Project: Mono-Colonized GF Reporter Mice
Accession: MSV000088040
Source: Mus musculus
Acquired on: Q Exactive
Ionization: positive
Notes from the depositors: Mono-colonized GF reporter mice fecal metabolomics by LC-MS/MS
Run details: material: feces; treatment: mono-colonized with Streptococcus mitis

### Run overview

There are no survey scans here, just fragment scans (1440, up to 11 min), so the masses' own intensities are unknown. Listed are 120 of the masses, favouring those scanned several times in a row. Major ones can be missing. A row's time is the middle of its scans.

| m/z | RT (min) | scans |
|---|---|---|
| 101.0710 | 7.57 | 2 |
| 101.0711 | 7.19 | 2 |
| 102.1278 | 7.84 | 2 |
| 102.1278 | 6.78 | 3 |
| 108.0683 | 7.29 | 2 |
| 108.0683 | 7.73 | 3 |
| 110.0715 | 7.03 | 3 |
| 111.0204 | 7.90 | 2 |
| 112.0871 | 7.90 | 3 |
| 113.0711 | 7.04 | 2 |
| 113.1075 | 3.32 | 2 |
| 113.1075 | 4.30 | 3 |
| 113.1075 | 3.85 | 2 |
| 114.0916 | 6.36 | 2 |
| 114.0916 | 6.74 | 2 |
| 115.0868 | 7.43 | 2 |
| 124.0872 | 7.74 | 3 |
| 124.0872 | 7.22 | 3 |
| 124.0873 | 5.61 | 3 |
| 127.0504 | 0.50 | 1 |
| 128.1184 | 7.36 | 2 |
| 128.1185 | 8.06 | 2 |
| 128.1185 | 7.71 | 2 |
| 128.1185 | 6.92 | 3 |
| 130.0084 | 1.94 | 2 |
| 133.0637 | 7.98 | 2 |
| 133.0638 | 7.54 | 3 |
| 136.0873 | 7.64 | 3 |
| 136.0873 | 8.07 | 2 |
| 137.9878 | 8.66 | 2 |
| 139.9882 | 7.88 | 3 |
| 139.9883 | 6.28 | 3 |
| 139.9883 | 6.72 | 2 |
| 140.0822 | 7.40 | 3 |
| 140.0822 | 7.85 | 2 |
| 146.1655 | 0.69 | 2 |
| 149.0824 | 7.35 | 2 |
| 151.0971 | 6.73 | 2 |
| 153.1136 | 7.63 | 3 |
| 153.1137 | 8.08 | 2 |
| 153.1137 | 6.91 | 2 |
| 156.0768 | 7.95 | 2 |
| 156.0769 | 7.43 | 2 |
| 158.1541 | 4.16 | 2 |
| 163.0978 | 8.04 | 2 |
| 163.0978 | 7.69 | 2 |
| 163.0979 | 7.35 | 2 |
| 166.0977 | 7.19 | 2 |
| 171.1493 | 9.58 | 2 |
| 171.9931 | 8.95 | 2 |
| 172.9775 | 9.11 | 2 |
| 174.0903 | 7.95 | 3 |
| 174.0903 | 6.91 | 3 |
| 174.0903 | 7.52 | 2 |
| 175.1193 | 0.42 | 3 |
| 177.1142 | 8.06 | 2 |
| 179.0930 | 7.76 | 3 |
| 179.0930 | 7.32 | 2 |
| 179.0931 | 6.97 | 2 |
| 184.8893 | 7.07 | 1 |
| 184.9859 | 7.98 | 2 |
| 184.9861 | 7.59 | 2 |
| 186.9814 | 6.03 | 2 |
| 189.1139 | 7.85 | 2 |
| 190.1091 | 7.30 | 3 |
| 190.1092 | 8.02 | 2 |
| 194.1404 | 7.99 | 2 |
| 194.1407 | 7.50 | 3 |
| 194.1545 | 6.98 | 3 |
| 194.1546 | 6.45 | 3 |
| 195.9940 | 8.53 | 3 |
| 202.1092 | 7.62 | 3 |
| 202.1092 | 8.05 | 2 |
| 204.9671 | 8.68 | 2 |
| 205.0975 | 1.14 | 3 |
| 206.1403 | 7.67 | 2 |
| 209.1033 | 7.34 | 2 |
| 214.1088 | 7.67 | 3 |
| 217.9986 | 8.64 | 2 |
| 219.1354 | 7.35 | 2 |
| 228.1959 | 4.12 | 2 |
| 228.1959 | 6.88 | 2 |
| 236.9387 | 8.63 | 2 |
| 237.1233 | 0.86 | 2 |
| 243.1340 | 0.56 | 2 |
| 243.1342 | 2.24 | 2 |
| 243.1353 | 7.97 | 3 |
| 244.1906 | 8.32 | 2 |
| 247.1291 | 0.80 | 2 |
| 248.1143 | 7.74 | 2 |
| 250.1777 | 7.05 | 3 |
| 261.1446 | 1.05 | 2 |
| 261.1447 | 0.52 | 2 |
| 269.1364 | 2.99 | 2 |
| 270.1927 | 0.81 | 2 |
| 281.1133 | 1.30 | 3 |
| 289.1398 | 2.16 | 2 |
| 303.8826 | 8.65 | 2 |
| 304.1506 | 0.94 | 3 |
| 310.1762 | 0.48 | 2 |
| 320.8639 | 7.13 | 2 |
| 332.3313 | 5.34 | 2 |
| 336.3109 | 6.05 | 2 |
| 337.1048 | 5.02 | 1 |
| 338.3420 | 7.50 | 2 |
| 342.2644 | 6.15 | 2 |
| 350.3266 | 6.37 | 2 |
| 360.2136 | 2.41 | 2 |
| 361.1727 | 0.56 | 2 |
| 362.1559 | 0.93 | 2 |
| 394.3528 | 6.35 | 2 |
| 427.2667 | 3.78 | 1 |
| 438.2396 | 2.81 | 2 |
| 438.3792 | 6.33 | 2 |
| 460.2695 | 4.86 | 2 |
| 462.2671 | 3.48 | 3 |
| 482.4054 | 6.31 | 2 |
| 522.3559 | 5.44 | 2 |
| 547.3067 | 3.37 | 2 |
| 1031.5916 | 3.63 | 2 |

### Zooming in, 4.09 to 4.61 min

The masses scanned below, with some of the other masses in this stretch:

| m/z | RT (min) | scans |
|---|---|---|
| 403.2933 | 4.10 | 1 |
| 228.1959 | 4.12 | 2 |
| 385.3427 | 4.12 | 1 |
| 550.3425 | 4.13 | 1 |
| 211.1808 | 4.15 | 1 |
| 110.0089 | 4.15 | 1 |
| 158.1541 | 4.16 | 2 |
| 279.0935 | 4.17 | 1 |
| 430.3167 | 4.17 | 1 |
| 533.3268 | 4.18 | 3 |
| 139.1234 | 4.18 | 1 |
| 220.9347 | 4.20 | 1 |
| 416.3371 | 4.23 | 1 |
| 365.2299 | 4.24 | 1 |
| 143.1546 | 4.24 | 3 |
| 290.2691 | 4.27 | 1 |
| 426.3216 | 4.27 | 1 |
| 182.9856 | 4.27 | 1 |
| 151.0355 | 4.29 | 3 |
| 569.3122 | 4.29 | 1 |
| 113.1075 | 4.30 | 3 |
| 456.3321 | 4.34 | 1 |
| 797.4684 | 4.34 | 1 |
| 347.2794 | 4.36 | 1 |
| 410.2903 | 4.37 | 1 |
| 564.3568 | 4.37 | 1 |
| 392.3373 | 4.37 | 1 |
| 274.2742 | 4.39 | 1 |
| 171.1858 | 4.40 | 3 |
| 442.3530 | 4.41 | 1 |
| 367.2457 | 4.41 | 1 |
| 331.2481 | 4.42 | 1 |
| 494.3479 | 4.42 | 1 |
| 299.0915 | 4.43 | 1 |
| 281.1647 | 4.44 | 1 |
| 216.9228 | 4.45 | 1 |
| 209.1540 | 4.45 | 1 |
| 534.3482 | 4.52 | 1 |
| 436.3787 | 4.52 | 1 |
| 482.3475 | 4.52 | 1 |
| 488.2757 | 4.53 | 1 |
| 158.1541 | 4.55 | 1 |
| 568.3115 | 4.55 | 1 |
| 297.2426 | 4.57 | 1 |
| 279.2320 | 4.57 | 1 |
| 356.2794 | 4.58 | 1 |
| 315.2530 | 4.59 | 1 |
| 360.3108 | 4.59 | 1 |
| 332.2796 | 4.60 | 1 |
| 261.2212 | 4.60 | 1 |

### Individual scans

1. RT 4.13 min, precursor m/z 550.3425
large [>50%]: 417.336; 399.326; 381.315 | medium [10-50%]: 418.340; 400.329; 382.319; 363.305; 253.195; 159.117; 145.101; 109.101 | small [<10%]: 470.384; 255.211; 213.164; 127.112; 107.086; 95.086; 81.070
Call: Ion C27H52NO8S+, likely [M+NH4]+ of C27H48O8S; structure open.

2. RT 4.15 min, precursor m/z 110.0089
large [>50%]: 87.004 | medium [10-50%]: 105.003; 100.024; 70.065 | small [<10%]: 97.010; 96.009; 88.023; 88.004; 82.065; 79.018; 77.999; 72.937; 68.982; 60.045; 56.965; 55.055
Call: Likely magnesium adduct ion: MgC3H4NO2+.

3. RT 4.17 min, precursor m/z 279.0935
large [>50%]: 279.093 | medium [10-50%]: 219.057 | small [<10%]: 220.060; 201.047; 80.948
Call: Best ion formula, uncertain: C18H16OP+.

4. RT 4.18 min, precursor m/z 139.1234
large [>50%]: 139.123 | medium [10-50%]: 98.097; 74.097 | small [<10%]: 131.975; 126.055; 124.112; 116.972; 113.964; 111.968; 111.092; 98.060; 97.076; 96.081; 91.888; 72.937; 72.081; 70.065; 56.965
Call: Best ion formula, uncertain: C8H15N2+. This spectrum alone may not be enough to confirm it.
Assigned peaks:
  70.065 C4H8N+ (loss of C4H7N)
  72.081 C4H10N+ (loss of C4H5N)
  74.097 C4H12N+ (loss of C4H3N)
  96.081 C6H10N+ (loss of C2H5N)
  97.076 C5H9N2+ (loss of C3H6)
  98.097 C6H12N+ (loss of C2H3N)
  111.092 C6H11N2+ (loss of C2H4)
  139.123 C8H15N2+ precursor

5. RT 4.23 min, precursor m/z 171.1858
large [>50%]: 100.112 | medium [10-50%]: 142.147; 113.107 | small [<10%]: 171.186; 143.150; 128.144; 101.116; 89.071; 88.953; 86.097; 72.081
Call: Ion C10H23N2+, likely [M+H]+ of C10H22N2; structure open.
Possible structures for C10H22N2 [M+H]+ (probability):
  17% N,N,N',N'-tetraethylethene-1,2-diamine, CCN(C=CN(CC)CC)CC
  83% not listed
Assigned peaks:
  72.081 C4H10N+ (loss of C6H13N)
  86.097 C5H12N+ (loss of C5H11N)
  100.112 C6H14N+ (loss of C4H9N)
  113.107 C6H13N2+ (loss of C4H10)
  128.144 C8H18N+ (loss of C2H5N)
  171.186 C10H23N2+ precursor

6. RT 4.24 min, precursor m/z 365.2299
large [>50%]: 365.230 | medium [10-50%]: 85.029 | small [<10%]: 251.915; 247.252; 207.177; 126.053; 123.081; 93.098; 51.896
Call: Best ion formula, uncertain: C19H34NaO5+. Another ion of the same compound would help confirm this.

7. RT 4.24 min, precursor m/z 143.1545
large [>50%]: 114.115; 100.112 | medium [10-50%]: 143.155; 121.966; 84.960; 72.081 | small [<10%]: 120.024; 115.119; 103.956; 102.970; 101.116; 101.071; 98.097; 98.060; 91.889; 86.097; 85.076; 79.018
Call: Ion C8H19N2+, likely [M+H]+ of C8H18N2; structure open.
Assigned peaks:
  72.081 C4H10N+ (loss of C4H9N)
  85.076 C4H9N2+ (loss of C4H10)
  86.097 C5H12N+ (loss of C3H7N)
  98.097 C6H12N+ (loss of C2H7N)
  100.112 C6H14N+ (loss of C2H5N)
  143.155 C8H19N2+ precursor

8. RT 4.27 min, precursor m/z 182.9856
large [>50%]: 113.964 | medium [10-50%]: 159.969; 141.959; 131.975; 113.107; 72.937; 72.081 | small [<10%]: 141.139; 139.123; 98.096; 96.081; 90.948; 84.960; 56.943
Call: Likely iron adduct ion: FeC5H7N2O2+.

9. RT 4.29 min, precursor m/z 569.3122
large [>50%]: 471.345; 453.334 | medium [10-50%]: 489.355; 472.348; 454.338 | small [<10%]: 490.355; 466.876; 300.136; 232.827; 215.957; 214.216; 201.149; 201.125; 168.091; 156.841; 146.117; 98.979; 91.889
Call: Ion C28H50NaO8S+, likely [M+Na]+ of C28H50O8S; structure open.

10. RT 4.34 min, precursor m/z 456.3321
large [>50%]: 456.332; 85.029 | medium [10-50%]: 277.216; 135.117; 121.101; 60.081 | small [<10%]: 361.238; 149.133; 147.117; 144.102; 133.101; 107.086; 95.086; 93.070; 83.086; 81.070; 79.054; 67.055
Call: acylcarnitine; CAR 18:2;O2; C25H45NO6; [M+H]+.
Assigned peaks:
  60.081 C3H10N+
  67.055 C5H7+
  79.054 C6H7+
  81.070 C6H9+
  83.086 C6H11+
  85.029 C4H5O2+
  93.070 C7H9+
  95.086 C7H11+
  107.086 C8H11+
  121.101 C9H13+
  133.101 C10H13+
  135.117 C10H15+
  144.102 C7H14NO2+
  147.117 C11H15+
  149.133 C11H17+
  277.216 C18H29O2+ (loss of C7H17NO4)
  361.238 C22H33O4+
  456.332 C25H46NO6+ precursor

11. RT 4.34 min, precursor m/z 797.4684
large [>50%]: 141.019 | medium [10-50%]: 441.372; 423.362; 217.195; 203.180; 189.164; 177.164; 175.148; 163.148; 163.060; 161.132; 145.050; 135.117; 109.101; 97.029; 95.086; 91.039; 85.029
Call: [M+H]+ of C42H68O14; a weak lead is Soyasaponin III, CC1(C)CC(O)C2(C)CCC3(C)C(=CCC4C5(C)CCC(OC6OC(C(=O)O)C(O)C(O)C6OC6OC(CO)C(O)C(O)C6O)C(C)(CO)C5CCC43C)C2C1 or something close to it.
Possible structures for C42H68O14 [M+H]+ (probability):
  29% Soyasaponin III, CC1(C)CC(O)C2(C)CCC3(C)C(=CCC4C5(C)CCC(OC6OC(C(=O)O)C(O)C(O)C6OC6OC(CO)C(O)C(O)C6O)C(C)(CO)C5CCC43C)C2C1
  71% not listed
Assigned peaks:
  85.029 C4H5O2+
  91.039 C3H7O3+
  95.086 C7H11+
  97.029 C5H5O2+
  109.101 C8H13+
  135.117 C10H15+
  141.019 C6H5O4+
  145.050 C6H9O4+
  161.132 C12H17+
  163.060 C6H11O5+
  163.148 C12H19+
  175.148 C13H19+
  177.164 C13H21+
  189.164 C14H21+
  203.180 C15H23+
  217.195 C16H25+
  423.362 C30H47O+
  441.372 C30H49O2+

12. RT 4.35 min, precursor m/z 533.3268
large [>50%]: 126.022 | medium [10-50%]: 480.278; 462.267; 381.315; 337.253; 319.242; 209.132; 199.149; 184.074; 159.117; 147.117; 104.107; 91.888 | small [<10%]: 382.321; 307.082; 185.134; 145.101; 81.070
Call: [M+NH4]+ of C26H45NO7S; a weak lead is Taurocholic acid, CC(CCC(=O)NCCS(=O)(=O)O)C1CCC2C3C(O)CC4CC(O)CCC4(C)C3CC(O)C12C or something close to it.
Assigned peaks:
  81.070 C6H9+
  104.107 C5H14NO+
  126.022 C2H8NO3S+
  145.101 C11H13+
  147.117 C11H15+
  159.117 C12H15+
  185.134 C14H17+
  199.149 C15H19+
  462.267 C26H40NO4S+
  480.278 C26H42NO5S+ (loss of 2 H2O + NH3)

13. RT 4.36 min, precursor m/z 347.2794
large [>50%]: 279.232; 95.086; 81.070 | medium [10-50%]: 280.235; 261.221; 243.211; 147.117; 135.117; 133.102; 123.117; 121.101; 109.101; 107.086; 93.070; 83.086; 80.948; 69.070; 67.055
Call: Ion C19H39O5+, likely [M+H]+ of C19H38O5; structure open. Class: Fatty Acyls.
Possible structures for C19H38O5 [M+H]+ (probability):
  4% methyl 9,10,18-trihydroxyoctadecanoate, COC(=O)CCCCCCCC(O)C(O)CCCCCCCCO
  4% 9,18-dihydroxy-10-methoxyoctadecanoic acid, COC(CCCCCCCCO)C(O)CCCCCCCC(=O)O
  4% 10,18-dihydroxy-9-methoxyoctadecanoic acid, COC(CCCCCCCC(=O)O)C(O)CCCCCCCCO
  88% not listed
Assigned peaks:
  67.055 C5H7+
  69.070 C5H9+
  81.070 C6H9+
  83.086 C6H11+
  93.070 C7H9+
  95.086 C7H11+
  107.086 C8H11+
  109.101 C8H13+
  121.101 C9H13+
  123.117 C9H15+
  133.102 C10H13+
  135.117 C10H15+
  147.117 C11H15+
  243.211 C18H27+
  261.221 C18H29O+
  279.232 C18H31O2+

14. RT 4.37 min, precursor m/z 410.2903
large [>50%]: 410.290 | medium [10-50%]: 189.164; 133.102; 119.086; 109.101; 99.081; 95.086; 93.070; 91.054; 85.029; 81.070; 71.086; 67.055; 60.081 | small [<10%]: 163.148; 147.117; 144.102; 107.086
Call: acylcarnitine; CAR 16:3;O; C23H39NO5; [M+H]+.
Assigned peaks:
  60.081 C3H10N+
  67.055 C5H7+
  71.086 C5H11+
  81.070 C6H9+
  85.029 C4H5O2+
  91.054 C7H7+
  93.070 C7H9+
  95.086 C7H11+
  99.081 C6H11O+
  107.086 C8H11+
  109.101 C8H13+
  119.086 C9H11+
  133.102 C10H13+
  144.102 C7H14NO2+
  147.117 C11H15+
  163.148 C12H19+
  189.164 C14H21+
  410.290 C23H40NO5+ precursor

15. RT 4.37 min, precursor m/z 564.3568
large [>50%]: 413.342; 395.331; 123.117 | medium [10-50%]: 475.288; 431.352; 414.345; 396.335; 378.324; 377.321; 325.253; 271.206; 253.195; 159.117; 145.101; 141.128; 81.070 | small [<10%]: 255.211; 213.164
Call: Elutes with scan 9, and together they fit one molecule, C28H50O8S, as [M+Na]+ there and [M+NH4]+ here. The ion is then C28H54NO8S+.

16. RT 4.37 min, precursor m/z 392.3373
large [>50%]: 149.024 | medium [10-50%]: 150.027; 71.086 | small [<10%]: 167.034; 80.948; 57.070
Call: Low-mass fragments fit 71.086 C5H11+, 57.070 C4H9+. Formula: undetermined. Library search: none.

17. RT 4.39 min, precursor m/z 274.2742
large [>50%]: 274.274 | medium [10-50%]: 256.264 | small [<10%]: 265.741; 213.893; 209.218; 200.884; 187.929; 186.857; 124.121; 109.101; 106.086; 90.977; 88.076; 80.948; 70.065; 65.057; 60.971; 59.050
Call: Ion C16H36NO2+, likely [M+H]+ of C16H35NO2; structure open.

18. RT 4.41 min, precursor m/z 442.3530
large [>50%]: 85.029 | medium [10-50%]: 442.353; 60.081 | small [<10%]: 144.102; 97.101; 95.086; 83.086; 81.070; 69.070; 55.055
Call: CAR 18:1;O, C25H47NO5, [M+H]+; acylcarnitine by its class-specific fragments.
Assigned peaks:
  60.081 C3H10N+
  69.070 C5H9+
  83.086 C6H11+
  85.029 C4H5O2+
  95.086 C7H11+
  97.101 C7H13+
  144.102 C7H14NO2+
  442.353 C25H48NO5+ precursor

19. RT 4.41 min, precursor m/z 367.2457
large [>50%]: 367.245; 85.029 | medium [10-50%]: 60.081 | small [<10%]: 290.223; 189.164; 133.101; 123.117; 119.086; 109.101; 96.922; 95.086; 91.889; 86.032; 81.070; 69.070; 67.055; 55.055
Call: Best ion formula, uncertain: C19H36NaO5+. A better scan would help confirm this.
Possible structures for C19H36O5 [M+Na]+ (probability):
  18% bempedoic acid, CC(C)(CCCCCC(O)CCCCCC(C)(C)C(=O)O)C(=O)O
  82% not listed
Assigned peaks:
  69.070 C5H9+
  81.070 C6H9+
  85.029 C4H5O2+
  95.086 C7H11+
  109.101 C8H13+
  123.117 C9H15+
  189.164 C14H21+
  367.245 C19H36NaO5+ precursor

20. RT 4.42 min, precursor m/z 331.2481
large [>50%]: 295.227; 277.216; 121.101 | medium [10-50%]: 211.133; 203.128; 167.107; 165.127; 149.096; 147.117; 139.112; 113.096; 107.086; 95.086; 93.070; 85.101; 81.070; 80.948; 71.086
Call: Level 3: related to FA 18:1;O2, with +O (+15.9949 Da). Ion C18H35O5+, neutral C18H34O5. The formula is firmer than the structure.
Assigned peaks:
  71.086 C5H11+
  81.070 C6H9+
  85.101 C6H13+
  93.070 C7H9+
  95.086 C7H11+
  107.086 C8H11+
  113.096 C7H13O+
  121.101 C9H13+
  139.112 C9H15O+ (loss of C9H20O4)
  147.117 C11H15+
  149.096 C10H13O+
  165.127 C11H17O+
  167.107 C10H15O2+
  203.128 C10H19O4+ (loss of C8H16O)
  277.216 C18H29O2+ (loss of 3 H2O)
  295.227 C18H31O3+ (loss of 2 H2O)

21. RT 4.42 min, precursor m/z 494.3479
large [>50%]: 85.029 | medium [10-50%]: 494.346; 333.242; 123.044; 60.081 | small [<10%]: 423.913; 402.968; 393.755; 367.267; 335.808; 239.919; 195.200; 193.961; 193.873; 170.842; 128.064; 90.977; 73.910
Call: acylcarnitine; CAR 21:4;O2; C28H47NO6; [M+H]+.
Assigned peaks:
  60.081 C3H10N+
  85.029 C4H5O2+
  123.044 C7H7O2+
  333.242 C21H33O3+ (loss of C7H15NO3)
  494.346 C28H48NO6+ precursor

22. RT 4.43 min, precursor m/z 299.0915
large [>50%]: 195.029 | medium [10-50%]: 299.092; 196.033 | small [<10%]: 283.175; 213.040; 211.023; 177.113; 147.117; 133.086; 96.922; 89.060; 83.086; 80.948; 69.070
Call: Ion C17H15O5+, likely [M+H]+ of C17H14O5; structure open.
Possible structures for C17H14O5 [M+H]+ (probability):
  4% Lawinal, Cc1c(O)c(C=O)c2c(c1O)C(=O)CC(c1ccccc1)O2
  4% O=Cc1c(O)c(C=O)c2c(c1O)CCC(c1ccccc1)O2
  3% 8-formyl7-hydroxy-5-methoxyflavanone, COc1cc(O)c(C=O)c2c1C(=O)CC(c1ccccc1)O2
  89% not listed
Assigned peaks:
  69.070 C5H9+
  195.029 C9H7O5+ (loss of C8H8)
  299.092 C17H15O5+ precursor

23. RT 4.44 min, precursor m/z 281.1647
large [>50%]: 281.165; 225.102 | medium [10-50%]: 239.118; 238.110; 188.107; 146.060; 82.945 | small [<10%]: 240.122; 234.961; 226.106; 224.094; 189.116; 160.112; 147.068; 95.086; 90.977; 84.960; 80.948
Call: Best ion formula, uncertain: C18H21N2O+.
Assigned peaks:
  95.086 C7H11+ (loss of C11H10N2O)
  146.060 C9H8NO+ (loss of C9H13N)
  147.068 C9H9NO+•
  160.112 C11H14N+ (loss of C7H7NO)
  188.107 C12H14NO+ (loss of C6H7N)
  189.116 C12H15NO+•
  225.102 C14H13N2O+ (loss of C4H8)
  238.110 C15H14N2O+•
  239.118 C15H15N2O+ (loss of C3H6)
  281.165 C18H21N2O+ precursor

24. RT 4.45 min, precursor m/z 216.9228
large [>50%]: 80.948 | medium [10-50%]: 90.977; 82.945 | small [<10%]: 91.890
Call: Likely salt cluster ion: C2O2ClF3Na3+.

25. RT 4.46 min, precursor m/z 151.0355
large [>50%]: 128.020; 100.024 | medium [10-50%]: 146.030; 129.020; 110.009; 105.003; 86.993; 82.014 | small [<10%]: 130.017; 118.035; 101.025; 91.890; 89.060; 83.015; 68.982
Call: Likely magnesium adduct ion: MgC5H7N2O2+.

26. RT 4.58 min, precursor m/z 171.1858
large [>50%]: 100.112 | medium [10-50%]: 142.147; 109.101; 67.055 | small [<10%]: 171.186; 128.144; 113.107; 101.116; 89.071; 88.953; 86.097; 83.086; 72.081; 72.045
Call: Ion C10H23N2+, likely [M+H]+ of C10H22N2; structure open.
Possible structures for C10H22N2 [M+H]+ (probability):
  17% N,N,N',N'-tetraethylethene-1,2-diamine, CCN(C=CN(CC)CC)CC
  83% not listed
Assigned peaks:
  67.055 C5H7+
  72.081 C4H10N+ (loss of C6H13N)
  86.097 C5H12N+ (loss of C5H11N)
  100.112 C6H14N+ (loss of C4H9N)
  113.107 C6H13N2+ (loss of C4H10)
  128.144 C8H18N+ (loss of C2H5N)
  171.186 C10H23N2+ precursor

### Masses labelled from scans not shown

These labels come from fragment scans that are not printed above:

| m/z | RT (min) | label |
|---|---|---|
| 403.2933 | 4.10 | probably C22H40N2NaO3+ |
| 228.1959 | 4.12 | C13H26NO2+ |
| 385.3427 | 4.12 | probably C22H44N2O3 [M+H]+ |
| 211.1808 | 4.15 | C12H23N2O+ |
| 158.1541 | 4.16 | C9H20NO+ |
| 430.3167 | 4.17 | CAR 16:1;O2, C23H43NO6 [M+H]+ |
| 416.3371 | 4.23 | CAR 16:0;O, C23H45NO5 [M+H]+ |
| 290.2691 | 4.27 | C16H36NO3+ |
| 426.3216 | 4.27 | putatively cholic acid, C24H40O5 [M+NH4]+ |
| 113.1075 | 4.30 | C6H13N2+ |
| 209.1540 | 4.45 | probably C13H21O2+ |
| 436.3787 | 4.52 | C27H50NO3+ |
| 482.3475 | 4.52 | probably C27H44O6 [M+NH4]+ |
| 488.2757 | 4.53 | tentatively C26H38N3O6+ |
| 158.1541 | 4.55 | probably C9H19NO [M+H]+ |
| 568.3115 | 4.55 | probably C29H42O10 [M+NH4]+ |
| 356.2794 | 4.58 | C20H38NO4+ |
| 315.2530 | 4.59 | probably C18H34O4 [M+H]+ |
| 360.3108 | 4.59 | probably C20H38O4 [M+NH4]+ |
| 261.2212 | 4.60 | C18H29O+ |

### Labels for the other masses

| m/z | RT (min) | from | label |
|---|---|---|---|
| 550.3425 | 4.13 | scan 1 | probably C27H48O8S [M+NH4]+ |
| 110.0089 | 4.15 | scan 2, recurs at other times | probably a magnesium adduct ion (perhaps background, or a peak's tail) |
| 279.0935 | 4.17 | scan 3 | tentatively C18H16OP+ |
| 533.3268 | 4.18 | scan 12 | tentatively Taurocholic acid or an isomer, C26H45NO7S [M+NH4]+ |
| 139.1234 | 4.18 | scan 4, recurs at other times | tentatively C8H15N2+ (perhaps background, or a peak's tail) |
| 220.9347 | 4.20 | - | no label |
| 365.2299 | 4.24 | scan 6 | tentatively C19H34NaO5+ |
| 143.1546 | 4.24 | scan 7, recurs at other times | probably C8H18N2 [M+H]+ (perhaps background, or a peak's tail) |
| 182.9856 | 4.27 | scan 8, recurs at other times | probably an iron adduct ion (perhaps background, or a peak's tail) |
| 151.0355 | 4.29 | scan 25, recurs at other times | probably a magnesium adduct ion (perhaps background, or a peak's tail) |
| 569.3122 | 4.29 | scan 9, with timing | probably [M+Na]+ of the molecule that gives 564.3568 (C28H50O8S) |
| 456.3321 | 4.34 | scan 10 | CAR 18:2;O2, C25H45NO6 [M+H]+ |
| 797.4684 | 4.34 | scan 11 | tentatively Soyasaponin III or an isomer, C42H68O14 [M+H]+ |
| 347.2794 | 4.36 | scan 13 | probably C19H38O5 [M+H]+ |
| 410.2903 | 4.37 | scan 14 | CAR 16:3;O, C23H39NO5 [M+H]+ |
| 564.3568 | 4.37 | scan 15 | probably C28H50O8S [M+NH4]+ |
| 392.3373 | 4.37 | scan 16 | no label |
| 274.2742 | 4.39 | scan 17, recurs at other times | probably C16H35NO2 [M+H]+ (perhaps background, or a peak's tail) |
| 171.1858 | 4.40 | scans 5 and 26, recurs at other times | probably C10H22N2 [M+H]+ (perhaps background, or a peak's tail) |
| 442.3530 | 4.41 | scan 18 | CAR 18:1;O, C25H47NO5 [M+H]+ |
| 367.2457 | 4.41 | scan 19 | tentatively C19H36NaO5+ |
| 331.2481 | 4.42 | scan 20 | C18H35O5+ |
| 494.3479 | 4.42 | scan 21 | CAR 21:4;O2, C28H47NO6 [M+H]+ |
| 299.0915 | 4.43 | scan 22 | probably C17H14O5 [M+H]+ |
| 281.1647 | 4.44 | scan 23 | tentatively C18H21N2O+ |
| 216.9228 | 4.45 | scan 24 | probably a salt cluster ion |
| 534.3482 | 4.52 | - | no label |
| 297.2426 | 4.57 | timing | probably [M+H-H2O]+ of the molecule that gives 315.2530 (C18H34O4) |
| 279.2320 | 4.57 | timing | probably [M+H-2H2O]+ of the molecule that gives 315.2530 (C18H34O4) |
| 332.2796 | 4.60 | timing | probably [M+NH4]+ of the molecule that gives 315.2530 (C18H34O4) |

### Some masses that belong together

- At 4.37 min, 2 masses probably come from one molecule, C28H50O8S: 564.3568 [M+NH4]+ and 569.3122 [M+Na]+.
- At 4.59 min, 4 masses probably come from one molecule, C18H34O4: 315.2530 [M+H]+, 332.2796 [M+NH4]+, 297.2426 [M+H-H2O]+ and 279.2320 [M+H-2H2O]+.